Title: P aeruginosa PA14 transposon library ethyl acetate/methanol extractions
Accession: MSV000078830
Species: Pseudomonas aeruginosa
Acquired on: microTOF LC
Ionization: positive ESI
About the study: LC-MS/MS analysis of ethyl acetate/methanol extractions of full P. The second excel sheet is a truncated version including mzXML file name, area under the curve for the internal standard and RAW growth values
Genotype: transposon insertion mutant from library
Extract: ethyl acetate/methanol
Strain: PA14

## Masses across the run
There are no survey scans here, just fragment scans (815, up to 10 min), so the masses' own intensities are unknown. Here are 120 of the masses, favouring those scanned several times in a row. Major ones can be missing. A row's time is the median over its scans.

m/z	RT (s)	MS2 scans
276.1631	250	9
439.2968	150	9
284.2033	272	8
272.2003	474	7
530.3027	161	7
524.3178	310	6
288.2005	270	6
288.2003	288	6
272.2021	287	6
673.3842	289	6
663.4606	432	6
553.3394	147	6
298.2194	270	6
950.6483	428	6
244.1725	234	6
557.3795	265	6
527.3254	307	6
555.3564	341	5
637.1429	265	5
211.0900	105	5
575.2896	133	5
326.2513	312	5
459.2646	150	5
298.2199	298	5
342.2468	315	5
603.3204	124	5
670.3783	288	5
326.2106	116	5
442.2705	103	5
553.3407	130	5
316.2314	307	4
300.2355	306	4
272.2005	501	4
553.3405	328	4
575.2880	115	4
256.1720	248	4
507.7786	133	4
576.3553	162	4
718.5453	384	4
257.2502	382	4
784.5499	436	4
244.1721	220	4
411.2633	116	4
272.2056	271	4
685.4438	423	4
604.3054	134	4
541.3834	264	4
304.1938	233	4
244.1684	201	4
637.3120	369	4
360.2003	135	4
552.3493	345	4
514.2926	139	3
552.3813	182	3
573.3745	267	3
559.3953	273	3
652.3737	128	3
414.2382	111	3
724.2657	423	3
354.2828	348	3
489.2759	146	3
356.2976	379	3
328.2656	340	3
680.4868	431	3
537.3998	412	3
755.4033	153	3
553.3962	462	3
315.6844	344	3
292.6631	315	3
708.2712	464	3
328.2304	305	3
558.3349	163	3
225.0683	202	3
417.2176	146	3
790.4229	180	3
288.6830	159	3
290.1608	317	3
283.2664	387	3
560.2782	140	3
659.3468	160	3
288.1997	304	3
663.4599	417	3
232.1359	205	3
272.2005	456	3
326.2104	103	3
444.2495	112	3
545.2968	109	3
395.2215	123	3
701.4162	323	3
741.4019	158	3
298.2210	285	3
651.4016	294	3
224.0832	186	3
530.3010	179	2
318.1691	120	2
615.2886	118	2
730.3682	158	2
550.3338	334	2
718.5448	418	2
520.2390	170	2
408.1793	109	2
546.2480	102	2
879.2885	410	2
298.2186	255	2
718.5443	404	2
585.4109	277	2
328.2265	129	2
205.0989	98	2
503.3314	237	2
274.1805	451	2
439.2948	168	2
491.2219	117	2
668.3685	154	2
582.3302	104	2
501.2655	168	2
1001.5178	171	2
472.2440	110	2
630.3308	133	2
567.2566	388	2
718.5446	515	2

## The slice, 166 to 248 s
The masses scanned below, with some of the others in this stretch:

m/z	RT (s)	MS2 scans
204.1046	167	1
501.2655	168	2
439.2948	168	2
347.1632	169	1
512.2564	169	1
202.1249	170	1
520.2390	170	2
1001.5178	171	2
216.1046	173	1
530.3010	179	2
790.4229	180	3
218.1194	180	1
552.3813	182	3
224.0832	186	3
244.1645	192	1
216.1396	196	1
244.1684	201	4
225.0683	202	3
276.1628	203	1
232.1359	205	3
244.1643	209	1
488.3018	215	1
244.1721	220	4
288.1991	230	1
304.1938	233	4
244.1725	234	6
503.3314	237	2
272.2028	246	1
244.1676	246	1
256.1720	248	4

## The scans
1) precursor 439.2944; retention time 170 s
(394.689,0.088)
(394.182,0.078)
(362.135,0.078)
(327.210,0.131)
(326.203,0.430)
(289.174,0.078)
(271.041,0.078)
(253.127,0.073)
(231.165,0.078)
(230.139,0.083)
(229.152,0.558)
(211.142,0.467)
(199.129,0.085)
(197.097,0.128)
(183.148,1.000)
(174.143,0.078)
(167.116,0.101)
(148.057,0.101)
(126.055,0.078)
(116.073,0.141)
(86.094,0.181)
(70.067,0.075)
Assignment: Ion C22H39N4O5+, likely [M+H]+ of C22H38N4O5; structure open. Class: Polypeptides. A better scan would help confirm this.
Peak formulas, by exact mass: 126.055 C6H8NO2+; 167.116 C9H15N2O+; 183.148 C10H19N2O+; 197.097 C14H13O+; 229.152 C11H21N2O3+; 230.139 C11H20NO4+; 253.127 C11H17N4O3+ (C11H22O2 lost); 289.174 C13H25N2O5+ (C9H14N2 lost); 326.203 C16H28N3O4+ (C6H11NO lost)

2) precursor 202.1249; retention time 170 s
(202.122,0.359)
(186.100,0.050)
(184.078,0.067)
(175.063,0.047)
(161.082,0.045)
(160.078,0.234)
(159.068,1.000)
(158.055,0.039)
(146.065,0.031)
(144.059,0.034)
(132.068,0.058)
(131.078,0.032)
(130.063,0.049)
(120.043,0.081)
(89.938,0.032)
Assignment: Ion C13H16NO+, likely [M+H]+ of C13H15NO; structure open. Class: Quinolines and derivatives.
Peak formulas, by exact mass: 120.043 C7H6NO+ (C6H10 lost); 130.063 C9H8N+ (C4H8O lost); 202.122 C13H16NO+ precursor
Chance of each structure for C13H15NO [M+H]+: 2-butyl-1H-quinolin-4-one, CCCCc1cc(=O)c2ccccc2[nH]1 (46%); 2-(2-methylpropyl)-1H-quinolin-4-one, CC(C)Cc1cc(=O)c2ccccc2[nH]1 (7%); something else (47%)

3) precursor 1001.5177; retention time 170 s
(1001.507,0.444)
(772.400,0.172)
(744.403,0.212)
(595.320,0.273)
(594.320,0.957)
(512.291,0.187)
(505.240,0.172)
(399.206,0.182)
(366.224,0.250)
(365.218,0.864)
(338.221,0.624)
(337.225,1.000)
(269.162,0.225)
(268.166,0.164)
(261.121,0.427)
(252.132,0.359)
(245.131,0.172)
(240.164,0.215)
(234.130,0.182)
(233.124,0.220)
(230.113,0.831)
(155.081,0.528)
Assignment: Tentatively CCC(C)C(NC(=O)C1CCCN1C(=O)CNC(=O)C1CCCN1C(=O)C(Cc1ccccc1)NC(=O)C1CCCN1C(=O)C(N)Cc1ccc(O)cc1)C(=O)N1CCCC1C(=O)NC(CC(N)=O)C(=O)O or a related isomer (C50H68N10O12, [M+H]+). Class: Carboxylic acids and derivatives.
Peak formulas, by exact mass: 155.081 C7H11N2O2+; 240.164 C7H22N5O4+; 268.166 C13H22N3O3+; 1001.507 C50H69N10O12+ precursor
Chance of each structure for C50H68N10O12 [M+H]+: CCC(C)C(NC(=O)C1CCCN1C(=O)CNC(=O)C1CCCN1C(=O)C(Cc1ccccc1)NC(=O)C1CCCN1C(=O)C(N)Cc1ccc(O)cc1)C(=O)N1CCCC1C(=O)NC(CC(N)=O)C(=O)O (38%); something else (62%)

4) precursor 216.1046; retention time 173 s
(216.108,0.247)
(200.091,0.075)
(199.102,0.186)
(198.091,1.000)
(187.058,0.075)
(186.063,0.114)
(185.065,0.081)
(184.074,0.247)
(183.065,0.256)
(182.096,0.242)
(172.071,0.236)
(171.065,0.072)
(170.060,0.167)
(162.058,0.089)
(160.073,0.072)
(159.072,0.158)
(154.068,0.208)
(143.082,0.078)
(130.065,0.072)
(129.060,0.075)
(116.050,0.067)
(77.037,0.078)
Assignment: Tentative composition C13H14NO2+. A better scan would help confirm this.
Peak formulas, by exact mass: 77.037 C6H5+ (C7H9NO2 lost); 116.050 C8H6N+ (C5H8O2 lost); 130.065 C9H8N+ (C4H6O2 lost); 170.060 C11H8NO+ (C2H6O lost); 198.091 C13H12NO+ (H2O lost)

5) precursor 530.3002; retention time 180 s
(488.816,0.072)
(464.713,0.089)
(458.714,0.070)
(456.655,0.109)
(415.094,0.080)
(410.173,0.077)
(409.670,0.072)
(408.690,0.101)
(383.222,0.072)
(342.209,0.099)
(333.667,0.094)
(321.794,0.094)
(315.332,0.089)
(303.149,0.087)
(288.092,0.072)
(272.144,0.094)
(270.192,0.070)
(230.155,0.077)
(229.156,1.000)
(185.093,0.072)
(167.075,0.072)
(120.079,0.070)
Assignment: Tentatively CCC(C)C(NC(=O)C1CCCN1C(=O)CNC(=O)C1CCCN1C(=O)C(N)Cc1ccccc1)C(=O)O or a related isomer (C27H39N5O6, [M+H]+). Class: Polypeptides. A better scan would help confirm this.
Peak formulas, by exact mass: 120.079 C8H10N+; 185.093 C8H13N2O3+; 229.156 C11H21N2O3+; 230.155 C15H20NO+; 270.192 C12H24N5O2+; 272.144 C20H18N+; 288.092 C9H14N5O6+; 303.149 C15H19N4O3+
Chance of each structure for C27H39N5O6 [M+H]+: CCC(C)C(NC(=O)C1CCCN1C(=O)CNC(=O)C1CCCN1C(=O)C(N)Cc1ccccc1)C(=O)O (33%); CC(C)CC(NC(=O)C1CCCN1C(=O)CNC(=O)C1CCCN1C(=O)C(N)Cc1ccccc1)C(=O)O (in silico) (7%); CCC(C)C(NC(=O)C1CCCN1C(=O)C(Cc1ccccc1)NC(=O)C1CCCN1C(=O)CN)C(=O)O (3%); something else (57%)

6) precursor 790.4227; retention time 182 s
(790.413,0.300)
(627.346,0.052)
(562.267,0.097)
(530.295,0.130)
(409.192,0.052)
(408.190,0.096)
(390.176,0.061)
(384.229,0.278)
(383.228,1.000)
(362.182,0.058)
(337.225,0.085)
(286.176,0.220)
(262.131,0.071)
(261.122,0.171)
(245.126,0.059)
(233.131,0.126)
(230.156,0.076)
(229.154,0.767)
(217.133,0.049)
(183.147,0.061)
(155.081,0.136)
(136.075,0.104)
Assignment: Ion C41H56N7O9+, likely [M+H]+ of C41H55N7O9; structure open. A better scan would help confirm this.
Peak formulas, by exact mass: 136.075 C8H10NO+; 155.081 C7H11N2O2+; 217.133 C13H17N2O+; 229.154 C11H21N2O3+; 790.413 C41H56N7O9+ precursor
Chance of each structure for C41H55N7O9 [M+H]+: CCC(C)C(NC(=O)C1CCCN1C(=O)CNC(=O)C1CCCN1C(=O)C(Cc1ccccc1)NC(=O)C1CCCN1C(=O)C(N)Cc1ccc(O)cc1)C(=O)O (48%); something else (52%)

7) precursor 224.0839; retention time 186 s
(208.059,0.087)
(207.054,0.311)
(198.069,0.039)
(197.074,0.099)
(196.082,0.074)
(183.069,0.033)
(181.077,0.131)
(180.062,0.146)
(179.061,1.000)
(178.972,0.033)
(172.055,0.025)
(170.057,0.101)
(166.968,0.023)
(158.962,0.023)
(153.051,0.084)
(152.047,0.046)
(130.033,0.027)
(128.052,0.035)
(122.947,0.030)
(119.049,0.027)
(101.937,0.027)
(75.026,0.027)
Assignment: Likely phenazine-1-carboxamide, NC(=O)c1cccc2nc3ccccc3nc12 (C13H9N3O, [M+H]+). A better scan would help confirm this.
Peak formulas, by exact mass: 179.061 C12H7N2+ (CH3NO lost); 181.077 C12H9N2+ (HNCO lost); 207.054 C13H7N2O+ (NH3 lost)
Chance of each structure for C13H9N3O [M+H]+: phenazine-1-carboxamide, NC(=O)c1cccc2nc3ccccc3nc12 (75%); something else (25%)

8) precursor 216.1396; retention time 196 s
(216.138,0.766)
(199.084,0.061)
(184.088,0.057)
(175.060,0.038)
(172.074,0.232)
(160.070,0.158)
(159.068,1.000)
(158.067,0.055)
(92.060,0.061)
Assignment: [M+H]+ of C14H17NO; best candidate, uncertain: Pseudane V, CCCCCc1cc(=O)c2ccccc2[nH]1. Class: Quinolines and derivatives.
Peak formulas, by exact mass: 172.074 C11H10NO+ (C3H8 lost); 216.138 C14H18NO+ precursor
Chance of each structure for C14H17NO [M+H]+: Pseudane V, CCCCCc1cc(=O)c2ccccc2[nH]1 (53%); 2-isopentylquinoline-4-one, CC(C)CCc1cc(=O)c2ccccc2[nH]1 (10%); something else (37%)

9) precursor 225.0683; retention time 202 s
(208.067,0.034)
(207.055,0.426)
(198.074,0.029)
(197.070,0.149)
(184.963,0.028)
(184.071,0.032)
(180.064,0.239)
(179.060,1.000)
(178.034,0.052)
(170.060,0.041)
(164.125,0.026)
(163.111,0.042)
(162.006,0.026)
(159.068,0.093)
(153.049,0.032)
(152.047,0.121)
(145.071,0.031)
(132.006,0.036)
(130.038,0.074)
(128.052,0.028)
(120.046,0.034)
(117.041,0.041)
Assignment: [M+H]+ of C13H8N2O2: phenazine-1-carboxylic acid, O=C(O)c1cccc2nc3ccccc3nc12. Class: Diazanaphthalenes. A better scan would help confirm this.
Peak formulas, by exact mass: 170.060 C11H8NO+ (C2HNO lost); 179.060 C12H7N2+ (CH2O2 lost); 197.070 C12H9N2O+ (CO lost); 207.055 C13H7N2O+ (H2O lost)
Chance of each structure for C13H8N2O2 [M+H]+: phenazine-1-carboxylic acid, O=C(O)c1cccc2nc3ccccc3nc12 (93%); something else (7%)

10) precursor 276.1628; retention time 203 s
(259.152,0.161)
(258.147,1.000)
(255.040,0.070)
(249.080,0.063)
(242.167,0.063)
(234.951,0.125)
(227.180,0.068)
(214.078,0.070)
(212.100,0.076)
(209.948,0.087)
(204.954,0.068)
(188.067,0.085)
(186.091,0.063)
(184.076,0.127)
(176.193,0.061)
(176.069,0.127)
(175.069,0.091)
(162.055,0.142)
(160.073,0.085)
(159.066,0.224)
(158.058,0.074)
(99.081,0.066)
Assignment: Tentative composition C16H22NO3+. A better scan would help confirm this.
Peak formulas, by exact mass: 99.081 C6H11O+ (C10H11NO2 lost); 158.058 C10H8NO+ (C6H14O2 lost); 162.055 C9H8NO2+ (C7H14O lost); 176.069 C10H10NO2+ (C6H12O lost); 186.091 C12H12NO+ (C4H10O2 lost); 258.147 C16H20NO2+ (H2O lost)

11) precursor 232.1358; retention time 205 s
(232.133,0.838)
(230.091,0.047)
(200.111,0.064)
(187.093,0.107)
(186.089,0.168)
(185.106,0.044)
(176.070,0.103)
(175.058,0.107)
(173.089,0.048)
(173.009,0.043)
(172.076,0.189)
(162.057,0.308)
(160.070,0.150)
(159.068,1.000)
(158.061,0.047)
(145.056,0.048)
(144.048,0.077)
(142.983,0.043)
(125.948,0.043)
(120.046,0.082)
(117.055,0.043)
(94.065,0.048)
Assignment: Ion C14H18NO2+, likely [M+H]+ of C14H17NO2; structure open. Class: Quinolines and derivatives.
Peak formulas, by exact mass: 94.065 C6H8N+ (C8H10O2 lost); 120.046 C7H6NO+ (C7H12O lost); 158.061 C10H8NO+ (C4H10O lost); 162.057 C9H8NO2+ (C5H10 lost); 172.076 C11H10NO+ (C3H8O lost); 176.070 C10H10NO2+ (C4H8 lost); 232.133 C14H18NO2+ precursor

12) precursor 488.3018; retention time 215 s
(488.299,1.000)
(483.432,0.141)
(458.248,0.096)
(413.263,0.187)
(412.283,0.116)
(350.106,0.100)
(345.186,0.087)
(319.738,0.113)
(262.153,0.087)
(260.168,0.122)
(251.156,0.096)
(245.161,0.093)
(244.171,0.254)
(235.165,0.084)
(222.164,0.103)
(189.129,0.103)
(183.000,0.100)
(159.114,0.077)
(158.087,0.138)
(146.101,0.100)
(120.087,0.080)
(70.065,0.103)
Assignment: Tentative composition C26H43NNaO6+. This ion alone may not settle the call.
Peak formulas, by exact mass: 70.065 C4H8N+; 189.129 C13H17O+; 235.165 C13H24NaO2+; 244.171 C16H22NO+; 413.263 C24H38NaO4+ (C2H5NO2 lost); 458.248 C24H37NNaO6+ (C2H6 lost); 488.299 C26H43NNaO6+ precursor

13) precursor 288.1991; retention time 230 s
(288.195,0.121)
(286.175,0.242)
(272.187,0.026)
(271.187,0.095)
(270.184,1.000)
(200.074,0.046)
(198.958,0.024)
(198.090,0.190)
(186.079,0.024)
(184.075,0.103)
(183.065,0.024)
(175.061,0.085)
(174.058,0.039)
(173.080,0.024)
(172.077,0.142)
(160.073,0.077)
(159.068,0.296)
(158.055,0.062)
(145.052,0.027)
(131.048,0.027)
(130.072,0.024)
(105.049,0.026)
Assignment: Tentative composition C18H26NO2+. A better scan would help confirm this.
Peak formulas, by exact mass: 172.077 C11H10NO+ (C7H16O lost); 270.184 C18H24NO+ (H2O lost); 288.195 C18H26NO2+ precursor

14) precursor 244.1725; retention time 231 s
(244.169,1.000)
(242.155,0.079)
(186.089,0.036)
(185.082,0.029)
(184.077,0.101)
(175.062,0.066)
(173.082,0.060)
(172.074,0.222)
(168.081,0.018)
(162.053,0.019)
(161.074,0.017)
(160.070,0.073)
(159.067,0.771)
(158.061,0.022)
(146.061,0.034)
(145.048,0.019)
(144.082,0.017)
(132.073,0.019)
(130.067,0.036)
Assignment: Likely HHQ, CCCCCCCc1cc(=O)c2ccccc2[nH]1 (C16H21NO, [M+H]+). Class: Quinolines and derivatives. A better scan would help confirm this.
Peak formulas, by exact mass: 130.067 C9H8N+ (C7H14O lost); 146.061 C9H8NO+ (C7H14 lost); 172.074 C11H10NO+ (C5H12 lost); 244.169 C16H22NO+ precursor
Chance of each structure for C16H21NO [M+H]+: HHQ, CCCCCCCc1cc(=O)c2ccccc2[nH]1 (85%); something else (15%)

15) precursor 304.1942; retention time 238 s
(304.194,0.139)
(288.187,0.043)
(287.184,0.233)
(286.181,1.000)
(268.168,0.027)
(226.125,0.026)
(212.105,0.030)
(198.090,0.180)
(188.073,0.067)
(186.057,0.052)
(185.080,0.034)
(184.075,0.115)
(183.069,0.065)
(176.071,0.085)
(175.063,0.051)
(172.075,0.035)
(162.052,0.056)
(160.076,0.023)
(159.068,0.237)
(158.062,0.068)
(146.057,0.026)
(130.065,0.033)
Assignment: Tentative composition C18H26NO3+.
Peak formulas, by exact mass: 176.071 C10H10NO2+ (C8H16O lost); 286.181 C18H24NO2+ (H2O lost); 304.194 C18H26NO3+ precursor

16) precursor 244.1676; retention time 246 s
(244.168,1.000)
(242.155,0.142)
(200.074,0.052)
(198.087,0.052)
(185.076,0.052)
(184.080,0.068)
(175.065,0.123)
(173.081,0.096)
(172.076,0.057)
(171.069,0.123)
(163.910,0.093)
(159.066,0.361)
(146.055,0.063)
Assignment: Ion C16H22NO+, likely [M+H]+ of C16H21NO; structure open.

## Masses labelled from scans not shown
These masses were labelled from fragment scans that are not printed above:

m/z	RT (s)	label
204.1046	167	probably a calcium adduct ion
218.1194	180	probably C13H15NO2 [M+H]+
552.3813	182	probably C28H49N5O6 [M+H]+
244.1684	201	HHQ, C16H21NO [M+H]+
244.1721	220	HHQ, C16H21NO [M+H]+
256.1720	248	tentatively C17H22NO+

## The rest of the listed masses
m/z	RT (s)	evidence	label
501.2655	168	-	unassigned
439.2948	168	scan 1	probably C22H38N4O5 [M+H]+
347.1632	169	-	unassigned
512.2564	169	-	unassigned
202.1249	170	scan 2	probably C13H15NO [M+H]+
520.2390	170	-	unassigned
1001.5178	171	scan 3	tentatively CCC(C)C(NC(=O)C1CCCN1C(=O)CNC(=O)C1CCCN1C(=O)C(Cc1ccccc1)NC(=O)C1CCCN1C(=O)C(N)Cc1ccc(O)cc1)C(=O)N1CCCC1C(=O)NC(CC(N)=O)C(=O)O or an isomer, C50H68N10O12 [M+H]+
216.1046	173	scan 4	tentatively C13H14NO2+
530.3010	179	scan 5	tentatively CCC(C)C(NC(=O)C1CCCN1C(=O)CNC(=O)C1CCCN1C(=O)C(N)Cc1ccccc1)C(=O)O or an isomer, C27H39N5O6 [M+H]+
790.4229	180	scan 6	probably C41H55N7O9 [M+H]+
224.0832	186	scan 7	likely phenazine-1-carboxamide, C13H9N3O [M+H]+
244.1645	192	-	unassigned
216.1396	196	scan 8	tentatively Pseudane V, C14H17NO [M+H]+
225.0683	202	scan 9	likely phenazine-1-carboxylic acid, C13H8N2O2 [M+H]+
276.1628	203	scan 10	tentatively C16H22NO3+
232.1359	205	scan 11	probably C14H17NO2 [M+H]+
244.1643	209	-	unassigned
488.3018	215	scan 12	tentatively C26H43NNaO6+
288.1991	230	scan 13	tentatively C18H26NO2+
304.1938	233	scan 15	tentatively C18H26NO3+
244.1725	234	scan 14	likely HHQ, C16H21NO [M+H]+
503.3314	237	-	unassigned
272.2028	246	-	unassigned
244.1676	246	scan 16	probably C16H21NO [M+H]+